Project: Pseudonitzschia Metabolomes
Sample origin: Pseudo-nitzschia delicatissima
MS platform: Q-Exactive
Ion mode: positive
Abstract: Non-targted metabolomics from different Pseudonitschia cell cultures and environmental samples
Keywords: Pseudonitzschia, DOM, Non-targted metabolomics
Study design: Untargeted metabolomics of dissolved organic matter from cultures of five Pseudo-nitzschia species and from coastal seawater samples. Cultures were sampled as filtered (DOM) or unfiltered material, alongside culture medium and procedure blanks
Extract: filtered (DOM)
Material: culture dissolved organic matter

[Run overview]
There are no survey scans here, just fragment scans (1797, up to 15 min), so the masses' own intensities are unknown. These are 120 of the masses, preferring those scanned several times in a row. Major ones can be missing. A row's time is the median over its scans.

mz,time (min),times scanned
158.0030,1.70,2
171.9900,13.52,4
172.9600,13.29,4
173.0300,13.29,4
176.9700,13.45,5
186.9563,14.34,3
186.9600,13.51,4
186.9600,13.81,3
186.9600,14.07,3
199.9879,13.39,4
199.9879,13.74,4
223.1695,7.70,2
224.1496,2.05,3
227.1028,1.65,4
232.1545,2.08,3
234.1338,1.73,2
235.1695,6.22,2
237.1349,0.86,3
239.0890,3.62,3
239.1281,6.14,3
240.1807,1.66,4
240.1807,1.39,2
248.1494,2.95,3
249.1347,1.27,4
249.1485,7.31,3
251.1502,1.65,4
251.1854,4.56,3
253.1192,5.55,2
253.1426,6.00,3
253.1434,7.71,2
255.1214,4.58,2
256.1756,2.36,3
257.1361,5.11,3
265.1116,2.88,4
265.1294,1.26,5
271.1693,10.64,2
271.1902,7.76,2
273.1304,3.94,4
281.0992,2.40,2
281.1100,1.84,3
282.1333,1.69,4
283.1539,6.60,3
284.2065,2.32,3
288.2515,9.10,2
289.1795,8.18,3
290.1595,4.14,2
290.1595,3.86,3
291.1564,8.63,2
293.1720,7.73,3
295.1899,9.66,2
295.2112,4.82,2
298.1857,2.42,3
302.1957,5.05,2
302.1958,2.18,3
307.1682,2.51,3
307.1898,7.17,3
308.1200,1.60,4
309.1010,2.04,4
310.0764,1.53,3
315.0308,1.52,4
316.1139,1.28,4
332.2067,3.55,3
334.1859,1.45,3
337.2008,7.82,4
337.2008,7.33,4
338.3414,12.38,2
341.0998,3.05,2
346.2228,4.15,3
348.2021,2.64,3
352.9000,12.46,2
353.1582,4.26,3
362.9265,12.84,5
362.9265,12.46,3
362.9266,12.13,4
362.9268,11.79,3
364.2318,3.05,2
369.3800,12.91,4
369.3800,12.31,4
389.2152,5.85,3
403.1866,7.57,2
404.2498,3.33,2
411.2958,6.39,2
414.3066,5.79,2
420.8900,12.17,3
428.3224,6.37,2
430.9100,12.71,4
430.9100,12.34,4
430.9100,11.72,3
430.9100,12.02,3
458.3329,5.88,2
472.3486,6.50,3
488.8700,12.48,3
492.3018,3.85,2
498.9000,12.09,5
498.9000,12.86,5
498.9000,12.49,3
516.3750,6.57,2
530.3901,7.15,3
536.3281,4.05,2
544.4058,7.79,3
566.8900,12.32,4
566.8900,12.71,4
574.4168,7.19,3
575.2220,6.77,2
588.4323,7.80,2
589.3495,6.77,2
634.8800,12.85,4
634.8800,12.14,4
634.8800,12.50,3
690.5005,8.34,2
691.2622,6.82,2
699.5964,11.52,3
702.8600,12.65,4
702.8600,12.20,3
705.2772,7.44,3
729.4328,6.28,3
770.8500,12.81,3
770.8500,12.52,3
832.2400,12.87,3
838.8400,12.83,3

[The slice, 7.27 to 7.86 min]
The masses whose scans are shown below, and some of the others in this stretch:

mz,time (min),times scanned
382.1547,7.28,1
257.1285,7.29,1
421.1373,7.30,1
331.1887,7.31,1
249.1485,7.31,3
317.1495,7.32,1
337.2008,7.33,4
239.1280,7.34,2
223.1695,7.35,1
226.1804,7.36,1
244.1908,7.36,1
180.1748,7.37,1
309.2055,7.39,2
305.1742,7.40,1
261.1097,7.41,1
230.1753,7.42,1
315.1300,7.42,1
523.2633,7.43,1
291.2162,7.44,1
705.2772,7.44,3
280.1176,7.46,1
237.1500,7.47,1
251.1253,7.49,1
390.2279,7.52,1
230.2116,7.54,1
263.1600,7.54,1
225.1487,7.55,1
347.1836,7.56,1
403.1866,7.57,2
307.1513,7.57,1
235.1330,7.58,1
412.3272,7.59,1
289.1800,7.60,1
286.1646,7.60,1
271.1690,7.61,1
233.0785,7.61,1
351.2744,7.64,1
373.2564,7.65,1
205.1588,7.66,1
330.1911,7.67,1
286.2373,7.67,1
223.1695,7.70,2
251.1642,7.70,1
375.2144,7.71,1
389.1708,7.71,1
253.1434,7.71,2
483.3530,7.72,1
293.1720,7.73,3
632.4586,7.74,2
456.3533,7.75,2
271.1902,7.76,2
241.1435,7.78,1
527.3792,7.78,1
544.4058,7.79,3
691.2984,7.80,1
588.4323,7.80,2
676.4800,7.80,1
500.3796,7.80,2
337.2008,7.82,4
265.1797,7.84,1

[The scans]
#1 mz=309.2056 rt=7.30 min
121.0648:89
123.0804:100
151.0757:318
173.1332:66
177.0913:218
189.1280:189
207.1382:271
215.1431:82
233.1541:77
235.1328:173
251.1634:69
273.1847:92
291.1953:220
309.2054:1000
Tentative composition C18H29O4+. A better scan would help confirm this.

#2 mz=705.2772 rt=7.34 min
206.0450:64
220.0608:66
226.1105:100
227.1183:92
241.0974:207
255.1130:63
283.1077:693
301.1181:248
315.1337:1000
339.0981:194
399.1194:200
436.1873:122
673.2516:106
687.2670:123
Assigned ions: 315.1337 C17H19N2O4+, 301.1181 C16H17N2O4+, 283.1077 C16H15N2O3+. C36H41N4O11+; most likely C36H40N4O11 as [M+H]+. No structure assigned.

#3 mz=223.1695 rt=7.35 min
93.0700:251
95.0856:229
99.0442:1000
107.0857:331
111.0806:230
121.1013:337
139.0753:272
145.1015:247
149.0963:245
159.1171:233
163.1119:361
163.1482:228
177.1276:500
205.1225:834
C14H23O2+; most likely C14H22O2 as [M+H]+. No structure assigned.

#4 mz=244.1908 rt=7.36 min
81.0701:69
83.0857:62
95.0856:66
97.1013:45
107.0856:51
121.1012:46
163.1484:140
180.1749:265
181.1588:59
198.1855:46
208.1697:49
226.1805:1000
Assigned ions: 226.1805 C13H24NO2+, 180.1749 C12H22N+, 163.1484 C12H19+, 95.0856 C7H11+, 83.0857 C6H11+, 81.0701 C6H9+. C13H26NO3+; most likely C13H25NO3 as [M+H]+. No structure assigned. Likely class: Fatty Acyls.
Candidates for C13H25NO3 [M+H]+, with the chance of each: 0.21 13-amino-13-oxotridecanoic acid, NC(=O)CCCCCCCCCCCC(=O)O (in silico); 0.79 none of these

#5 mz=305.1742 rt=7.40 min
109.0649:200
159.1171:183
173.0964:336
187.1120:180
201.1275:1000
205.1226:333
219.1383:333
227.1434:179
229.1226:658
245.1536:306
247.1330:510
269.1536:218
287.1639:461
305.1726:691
Fragments: 229.1226 C15H17O2+, 201.1275 C14H17O+. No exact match. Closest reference: Dihydroartemisinin, CC1CCC2C(C)C(O)OC3OC4(C)CCC1C32OO4 ([M+H-2H2O]+ 249.1485), shifted by +56.0262 (+C3H4O). Ion formula C18H25O4+. The scaffold is a hypothesis.

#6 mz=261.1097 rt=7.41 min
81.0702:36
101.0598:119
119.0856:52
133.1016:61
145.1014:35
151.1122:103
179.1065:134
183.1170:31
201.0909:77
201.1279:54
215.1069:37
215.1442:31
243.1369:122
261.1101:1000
C13H18NaO4+; most likely C13H18O4 as [M+Na]+. No structure assigned. A better scan would help confirm this.

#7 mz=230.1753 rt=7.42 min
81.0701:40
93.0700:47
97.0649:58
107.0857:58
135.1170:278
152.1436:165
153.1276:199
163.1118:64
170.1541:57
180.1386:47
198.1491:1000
C12H24NO3+; most likely C12H23NO3 as [M+H]+. No structure assigned. Likely class: Fatty Acyls.

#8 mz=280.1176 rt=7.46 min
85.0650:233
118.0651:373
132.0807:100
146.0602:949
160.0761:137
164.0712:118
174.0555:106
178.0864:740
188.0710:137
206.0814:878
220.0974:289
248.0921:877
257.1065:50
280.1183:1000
Fragment formulas: 206.0814 C11H12NO3+, 146.0602 C9H8NO+. Composition C14H18NO5+; not identified further.
Candidates, with the chance of each: 0.09 COCc1ccc(C=O)n1C(CCC(=O)OC)C(=O)OC as [M+H-H2O]+; 0.04 COC(=O)CCc1c(C)[nH]c(C(=O)OC)c1CC(=O)OC as [M+H-H2O]+; 0.04 COC(=O)CCc1c[nH]c2c1C(C(=O)OC)CCC2=O as [M+H]+; 0.83 none of these

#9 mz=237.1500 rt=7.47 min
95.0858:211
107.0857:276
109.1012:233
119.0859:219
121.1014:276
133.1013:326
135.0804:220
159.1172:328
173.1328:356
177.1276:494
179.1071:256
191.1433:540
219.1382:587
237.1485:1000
C14H21O3+; most likely C14H20O3 as [M+H]+. No structure assigned.

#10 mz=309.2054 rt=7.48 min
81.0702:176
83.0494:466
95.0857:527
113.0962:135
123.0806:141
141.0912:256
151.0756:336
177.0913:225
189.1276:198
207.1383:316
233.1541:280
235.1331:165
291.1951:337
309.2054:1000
Composition C18H29O4+; not identified further. A better scan would help confirm this.

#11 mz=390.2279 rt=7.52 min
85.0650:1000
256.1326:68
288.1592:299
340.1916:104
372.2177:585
Fragment formulas: 372.2177 C22H30NO4+, 85.0650 C5H9O+. Composition C22H32NO5+; not identified further.

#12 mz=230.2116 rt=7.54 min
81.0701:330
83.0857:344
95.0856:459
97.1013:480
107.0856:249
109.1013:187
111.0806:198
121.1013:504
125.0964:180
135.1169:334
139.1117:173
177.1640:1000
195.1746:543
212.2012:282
Fragment formulas: 195.1746 C13H23O+, 177.1640 C13H21+, 121.1013 C9H13+, 97.1013 C7H13+. Composition C13H28NO2+; not identified further.

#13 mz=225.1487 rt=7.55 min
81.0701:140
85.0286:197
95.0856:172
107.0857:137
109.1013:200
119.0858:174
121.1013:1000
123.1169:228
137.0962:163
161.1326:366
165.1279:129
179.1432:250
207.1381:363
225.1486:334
Assigned ions: 207.1381 C13H19O2+, 179.1432 C12H19O+, 161.1326 C12H17+, 121.1013 C9H13+. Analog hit: Walleminone | C=C1CC(O)C(O)C(C)C(=O)CC2C1CC2(C)C | [M+H]+ | delta -28.0313 | -C2H4. Formula C13H20O3, [M+H]+. The link is tentative.

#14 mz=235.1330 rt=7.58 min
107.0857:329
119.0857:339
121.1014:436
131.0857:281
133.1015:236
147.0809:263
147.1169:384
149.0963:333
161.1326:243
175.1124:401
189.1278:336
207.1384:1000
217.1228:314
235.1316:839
Assigned ions: 207.1384 C13H19O2+, 121.1014 C9H13+. Level 3: related to the [M+H-2H2O]+ ion of artemisinin, CC1CCC2C(C)C(=O)OC3OC4(C)CCC1C32OO4, with -C (-12.0000 Da). That gives C14H19O3+. The formula is firmer than the structure.

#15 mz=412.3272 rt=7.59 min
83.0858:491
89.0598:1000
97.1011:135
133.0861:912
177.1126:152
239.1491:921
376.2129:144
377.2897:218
Peaks explained: 239.1491 C10H23O6+, 89.0598 C4H9O2+. C20H46NO7+; most likely C20H42O7 as [M+NH4]+. No structure assigned. Likely class: Organooxygen compounds.
Candidates for C20H42O7 [M+NH4]+, with the chance of each: 0.09 OCCCCCCCCCCOCCOCCOCCOCCOCCO (in silico); 0.07 CCCCCCCCC(O)COCCOCCOCCOCCOCCO; 0.84 none of these

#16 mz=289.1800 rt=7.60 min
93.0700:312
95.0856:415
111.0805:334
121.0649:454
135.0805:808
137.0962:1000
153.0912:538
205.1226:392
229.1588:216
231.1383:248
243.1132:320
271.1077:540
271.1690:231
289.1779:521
Assigned ions: 137.0962 C9H13O+, 135.0805 C9H11O+. Composition C18H25O3+; not identified further.

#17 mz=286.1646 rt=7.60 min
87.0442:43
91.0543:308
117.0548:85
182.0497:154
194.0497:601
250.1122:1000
Composition C14H24NO5+; not identified further. A better scan would help confirm this. Much of the strong signal is not assigned to this ion.

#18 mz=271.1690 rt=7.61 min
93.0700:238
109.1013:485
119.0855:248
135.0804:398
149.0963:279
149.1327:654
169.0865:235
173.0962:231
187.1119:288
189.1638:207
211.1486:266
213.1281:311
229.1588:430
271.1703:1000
Assigned product ions: 229.1588 C16H21O+, 149.1327 C11H17+, 109.1013 C8H13+. Tentative composition C18H23O2+.

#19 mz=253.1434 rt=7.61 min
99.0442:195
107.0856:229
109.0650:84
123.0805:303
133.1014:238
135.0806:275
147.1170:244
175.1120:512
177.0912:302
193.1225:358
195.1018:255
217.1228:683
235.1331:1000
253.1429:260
Peaks explained: 235.1331 C14H19O3+, 217.1228 C14H17O2+. C14H21O4+; most likely C14H20O4 as [M+H]+. No structure assigned.

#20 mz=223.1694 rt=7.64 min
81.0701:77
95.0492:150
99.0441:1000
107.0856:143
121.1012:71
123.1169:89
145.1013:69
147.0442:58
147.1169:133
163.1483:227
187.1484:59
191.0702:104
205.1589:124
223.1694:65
Fragment formulas: 163.1483 C12H19+, 99.0441 C5H7O2+, 95.0492 C6H7O+. Composition C14H23O2+; not identified further.

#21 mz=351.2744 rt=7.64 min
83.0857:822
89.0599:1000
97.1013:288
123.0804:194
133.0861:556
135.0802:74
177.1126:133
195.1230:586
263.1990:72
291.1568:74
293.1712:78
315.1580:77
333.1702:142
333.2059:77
Fragments: 195.1230 C8H19O5+, 89.0599 C4H9O2+, 83.0857 C6H11+. C18H39O6+; most likely C18H38O6 as [M+H]+. No structure assigned. Likely class: Organooxygen compounds.
Candidates for C18H38O6 [M+H]+, with the chance of each: 0.16 OCCCCCCCCCCOCCOCCOCCOCCO (in silico); 0.03 1-[2-[2-[2-(2-hydroxyethoxy)ethoxy]ethoxy]ethoxy]decan-2-ol, CCCCCCCCC(O)COCCOCCOCCOCCO; 0.81 none of these

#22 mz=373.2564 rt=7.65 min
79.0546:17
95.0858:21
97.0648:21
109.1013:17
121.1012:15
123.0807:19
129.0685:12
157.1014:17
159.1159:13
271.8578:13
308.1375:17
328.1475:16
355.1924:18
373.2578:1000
Comes out with scan 21, and together they fit one molecule, C18H38O6, as [M+H]+ there and [M+Na]+ here. So this ion is probably C18H38NaO6+.

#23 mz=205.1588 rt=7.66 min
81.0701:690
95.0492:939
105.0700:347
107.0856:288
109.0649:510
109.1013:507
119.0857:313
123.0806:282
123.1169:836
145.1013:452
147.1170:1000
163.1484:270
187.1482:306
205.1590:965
Fragments: 147.1170 C11H15+, 95.0492 C6H7O+. Composition C14H21O+; not identified further.

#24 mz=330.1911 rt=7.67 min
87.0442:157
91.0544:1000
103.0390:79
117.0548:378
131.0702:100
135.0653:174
Assigned ions: 135.0653 C5H11O4+, 131.0702 C6H11O3+, 117.0548 C5H9O3+, 103.0390 C4H7O3+, 91.0544 C7H7+, 87.0442 C4H7O2+. Composition C16H28NO6+; not identified further.

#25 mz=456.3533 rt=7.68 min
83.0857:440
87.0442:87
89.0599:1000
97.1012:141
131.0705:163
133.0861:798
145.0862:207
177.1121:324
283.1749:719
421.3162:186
Assigned product ions: 283.1749 C12H27O7+, 133.0861 C6H13O3+, 89.0599 C4H9O2+. C22H50NO8+; most likely C22H46O8 as [M+NH4]+. No structure assigned.

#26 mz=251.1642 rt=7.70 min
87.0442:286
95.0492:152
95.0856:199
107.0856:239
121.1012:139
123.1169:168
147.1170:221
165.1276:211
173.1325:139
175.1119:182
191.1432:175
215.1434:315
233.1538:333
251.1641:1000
Assigned ions: 233.1538 C15H21O2+, 215.1434 C15H19O+, 107.0856 C8H11+, 87.0442 C4H7O2+. C15H23O3+; most likely C15H22O3 as [M+H]+. No structure assigned.

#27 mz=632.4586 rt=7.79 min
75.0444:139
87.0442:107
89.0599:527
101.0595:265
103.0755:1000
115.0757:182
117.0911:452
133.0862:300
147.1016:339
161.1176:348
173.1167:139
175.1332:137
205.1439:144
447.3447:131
Fragment formulas: 161.1176 C8H17O3+, 117.0911 C6H13O2+, 103.0755 C5H11O2+, 89.0599 C4H9O2+. C30H66NO12+; most likely C30H62O12 as [M+NH4]+. No structure assigned. Likely class: Organooxygen compounds.

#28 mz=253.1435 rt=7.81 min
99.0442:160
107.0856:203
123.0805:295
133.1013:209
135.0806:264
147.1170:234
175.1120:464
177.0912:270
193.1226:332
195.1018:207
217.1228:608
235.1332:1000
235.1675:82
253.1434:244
Assigned product ions: 235.1332 C14H19O3+, 217.1228 C14H17O2+, 193.1226 C12H17O2+, 175.1120 C12H15O+. C14H21O4+; most likely C14H20O4 as [M+H]+. No structure assigned.

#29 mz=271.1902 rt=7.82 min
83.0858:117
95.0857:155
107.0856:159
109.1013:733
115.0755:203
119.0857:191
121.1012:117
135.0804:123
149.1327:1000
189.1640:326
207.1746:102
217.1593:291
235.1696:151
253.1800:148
Fragment formulas: 189.1640 C14H21+, 149.1327 C11H17+, 109.1013 C8H13+. C15H27O4+; most likely C15H26O4 as [M+H]+. No structure assigned.

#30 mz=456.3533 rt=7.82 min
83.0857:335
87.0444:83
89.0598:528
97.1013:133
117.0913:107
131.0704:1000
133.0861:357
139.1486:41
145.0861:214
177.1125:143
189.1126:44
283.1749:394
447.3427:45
Assigned ions: 283.1749 C12H27O7+, 131.0704 C6H11O3+, 89.0598 C4H9O2+. C22H50NO8+; most likely C22H46O8 as [M+NH4]+. No structure assigned.

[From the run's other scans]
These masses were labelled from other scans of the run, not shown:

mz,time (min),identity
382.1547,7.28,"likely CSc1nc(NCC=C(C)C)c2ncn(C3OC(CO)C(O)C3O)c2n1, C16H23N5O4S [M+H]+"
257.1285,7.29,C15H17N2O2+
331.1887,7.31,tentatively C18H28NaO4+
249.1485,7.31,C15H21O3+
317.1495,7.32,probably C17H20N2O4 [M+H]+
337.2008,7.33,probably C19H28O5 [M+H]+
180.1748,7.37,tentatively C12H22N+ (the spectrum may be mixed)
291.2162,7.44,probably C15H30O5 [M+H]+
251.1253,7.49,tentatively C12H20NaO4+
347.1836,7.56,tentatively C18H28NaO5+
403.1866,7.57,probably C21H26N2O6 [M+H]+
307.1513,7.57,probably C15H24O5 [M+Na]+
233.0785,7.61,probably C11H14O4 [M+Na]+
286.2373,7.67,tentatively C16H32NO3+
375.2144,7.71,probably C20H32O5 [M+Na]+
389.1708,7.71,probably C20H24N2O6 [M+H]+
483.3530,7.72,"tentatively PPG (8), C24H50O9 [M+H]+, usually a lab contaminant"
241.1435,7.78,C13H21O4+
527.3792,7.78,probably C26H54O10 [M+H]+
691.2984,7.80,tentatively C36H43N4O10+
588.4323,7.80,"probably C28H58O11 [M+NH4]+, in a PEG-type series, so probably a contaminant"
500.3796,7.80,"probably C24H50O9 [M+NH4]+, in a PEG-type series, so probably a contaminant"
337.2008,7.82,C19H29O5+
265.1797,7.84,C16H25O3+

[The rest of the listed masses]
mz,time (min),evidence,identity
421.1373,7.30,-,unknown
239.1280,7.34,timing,probably [M+H]+ of the molecule that gives 261.1097 (C13H18O4)
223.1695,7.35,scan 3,probably C14H22O2 [M+H]+
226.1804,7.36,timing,probably [M+H-H2O]+ of the molecule that gives 244.1908 (C13H25NO3)
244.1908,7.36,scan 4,probably C13H25NO3 [M+H]+
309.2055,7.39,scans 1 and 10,tentatively C18H29O4+
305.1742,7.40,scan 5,C18H25O4+
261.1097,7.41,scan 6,probably C13H18O4 [M+Na]+
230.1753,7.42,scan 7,probably C12H23NO3 [M+H]+
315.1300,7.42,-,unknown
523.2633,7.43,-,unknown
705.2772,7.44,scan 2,probably C36H40N4O11 [M+H]+
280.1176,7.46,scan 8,C14H18NO5+
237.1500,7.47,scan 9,probably C14H20O3 [M+H]+
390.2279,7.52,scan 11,C22H32NO5+
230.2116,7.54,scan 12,C13H28NO2+
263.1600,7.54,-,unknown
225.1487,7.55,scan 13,probably C13H20O3 [M+H]+
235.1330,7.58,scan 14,C14H19O3+
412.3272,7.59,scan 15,"probably C20H42O7 [M+NH4]+, in a PEG-type series, so probably a contaminant"
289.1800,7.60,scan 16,C18H25O3+
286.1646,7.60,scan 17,probably C14H24NO5+ (the spectrum may be mixed)
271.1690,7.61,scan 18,tentatively C18H23O2+
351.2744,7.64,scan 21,probably C18H38O6 [M+H]+
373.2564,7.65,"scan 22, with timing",probably [M+Na]+ of the molecule that gives 351.2744 (C18H38O6)
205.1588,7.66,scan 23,C14H21O+
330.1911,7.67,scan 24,C16H28NO6+
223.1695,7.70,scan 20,C14H23O2+
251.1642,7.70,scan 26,probably C15H22O3 [M+H]+
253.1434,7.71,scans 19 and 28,probably C14H20O4 [M+H]+
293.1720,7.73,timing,probably [M+Na]+ of the molecule that gives 271.1902 (C15H26O4)
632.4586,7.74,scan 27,"probably C30H62O12 [M+NH4]+, in a PEG-type series, so probably a contaminant"
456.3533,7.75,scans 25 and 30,"probably C22H46O8 [M+NH4]+, in a PEG-type series, so probably a contaminant"
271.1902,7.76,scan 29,probably C15H26O4 [M+H]+
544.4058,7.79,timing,probably [M+NH4]+ of the molecule that gives 527.3792 (C26H54O10)
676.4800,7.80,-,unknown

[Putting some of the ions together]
- At 7.36 min, 2 masses probably come from one molecule, C13H25NO3: 244.1908 [M+H]+ and 226.1804 [M+H-H2O]+.
- At 7.41 min, 2 masses probably come from one molecule, C13H18O4: 261.1097 [M+Na]+ and 239.1280 [M+H]+.
- At 7.64 min, 2 masses probably come from one molecule, C18H38O6: 351.2744 [M+H]+ and 373.2564 [M+Na]+.
- At 7.76 min, 2 masses probably come from one molecule, C15H26O4: 271.1902 [M+H]+ and 293.1720 [M+Na]+.
- At 7.78 min, 2 masses probably come from one molecule, C26H54O10: 527.3792 [M+H]+ and 544.4058 [M+NH4]+.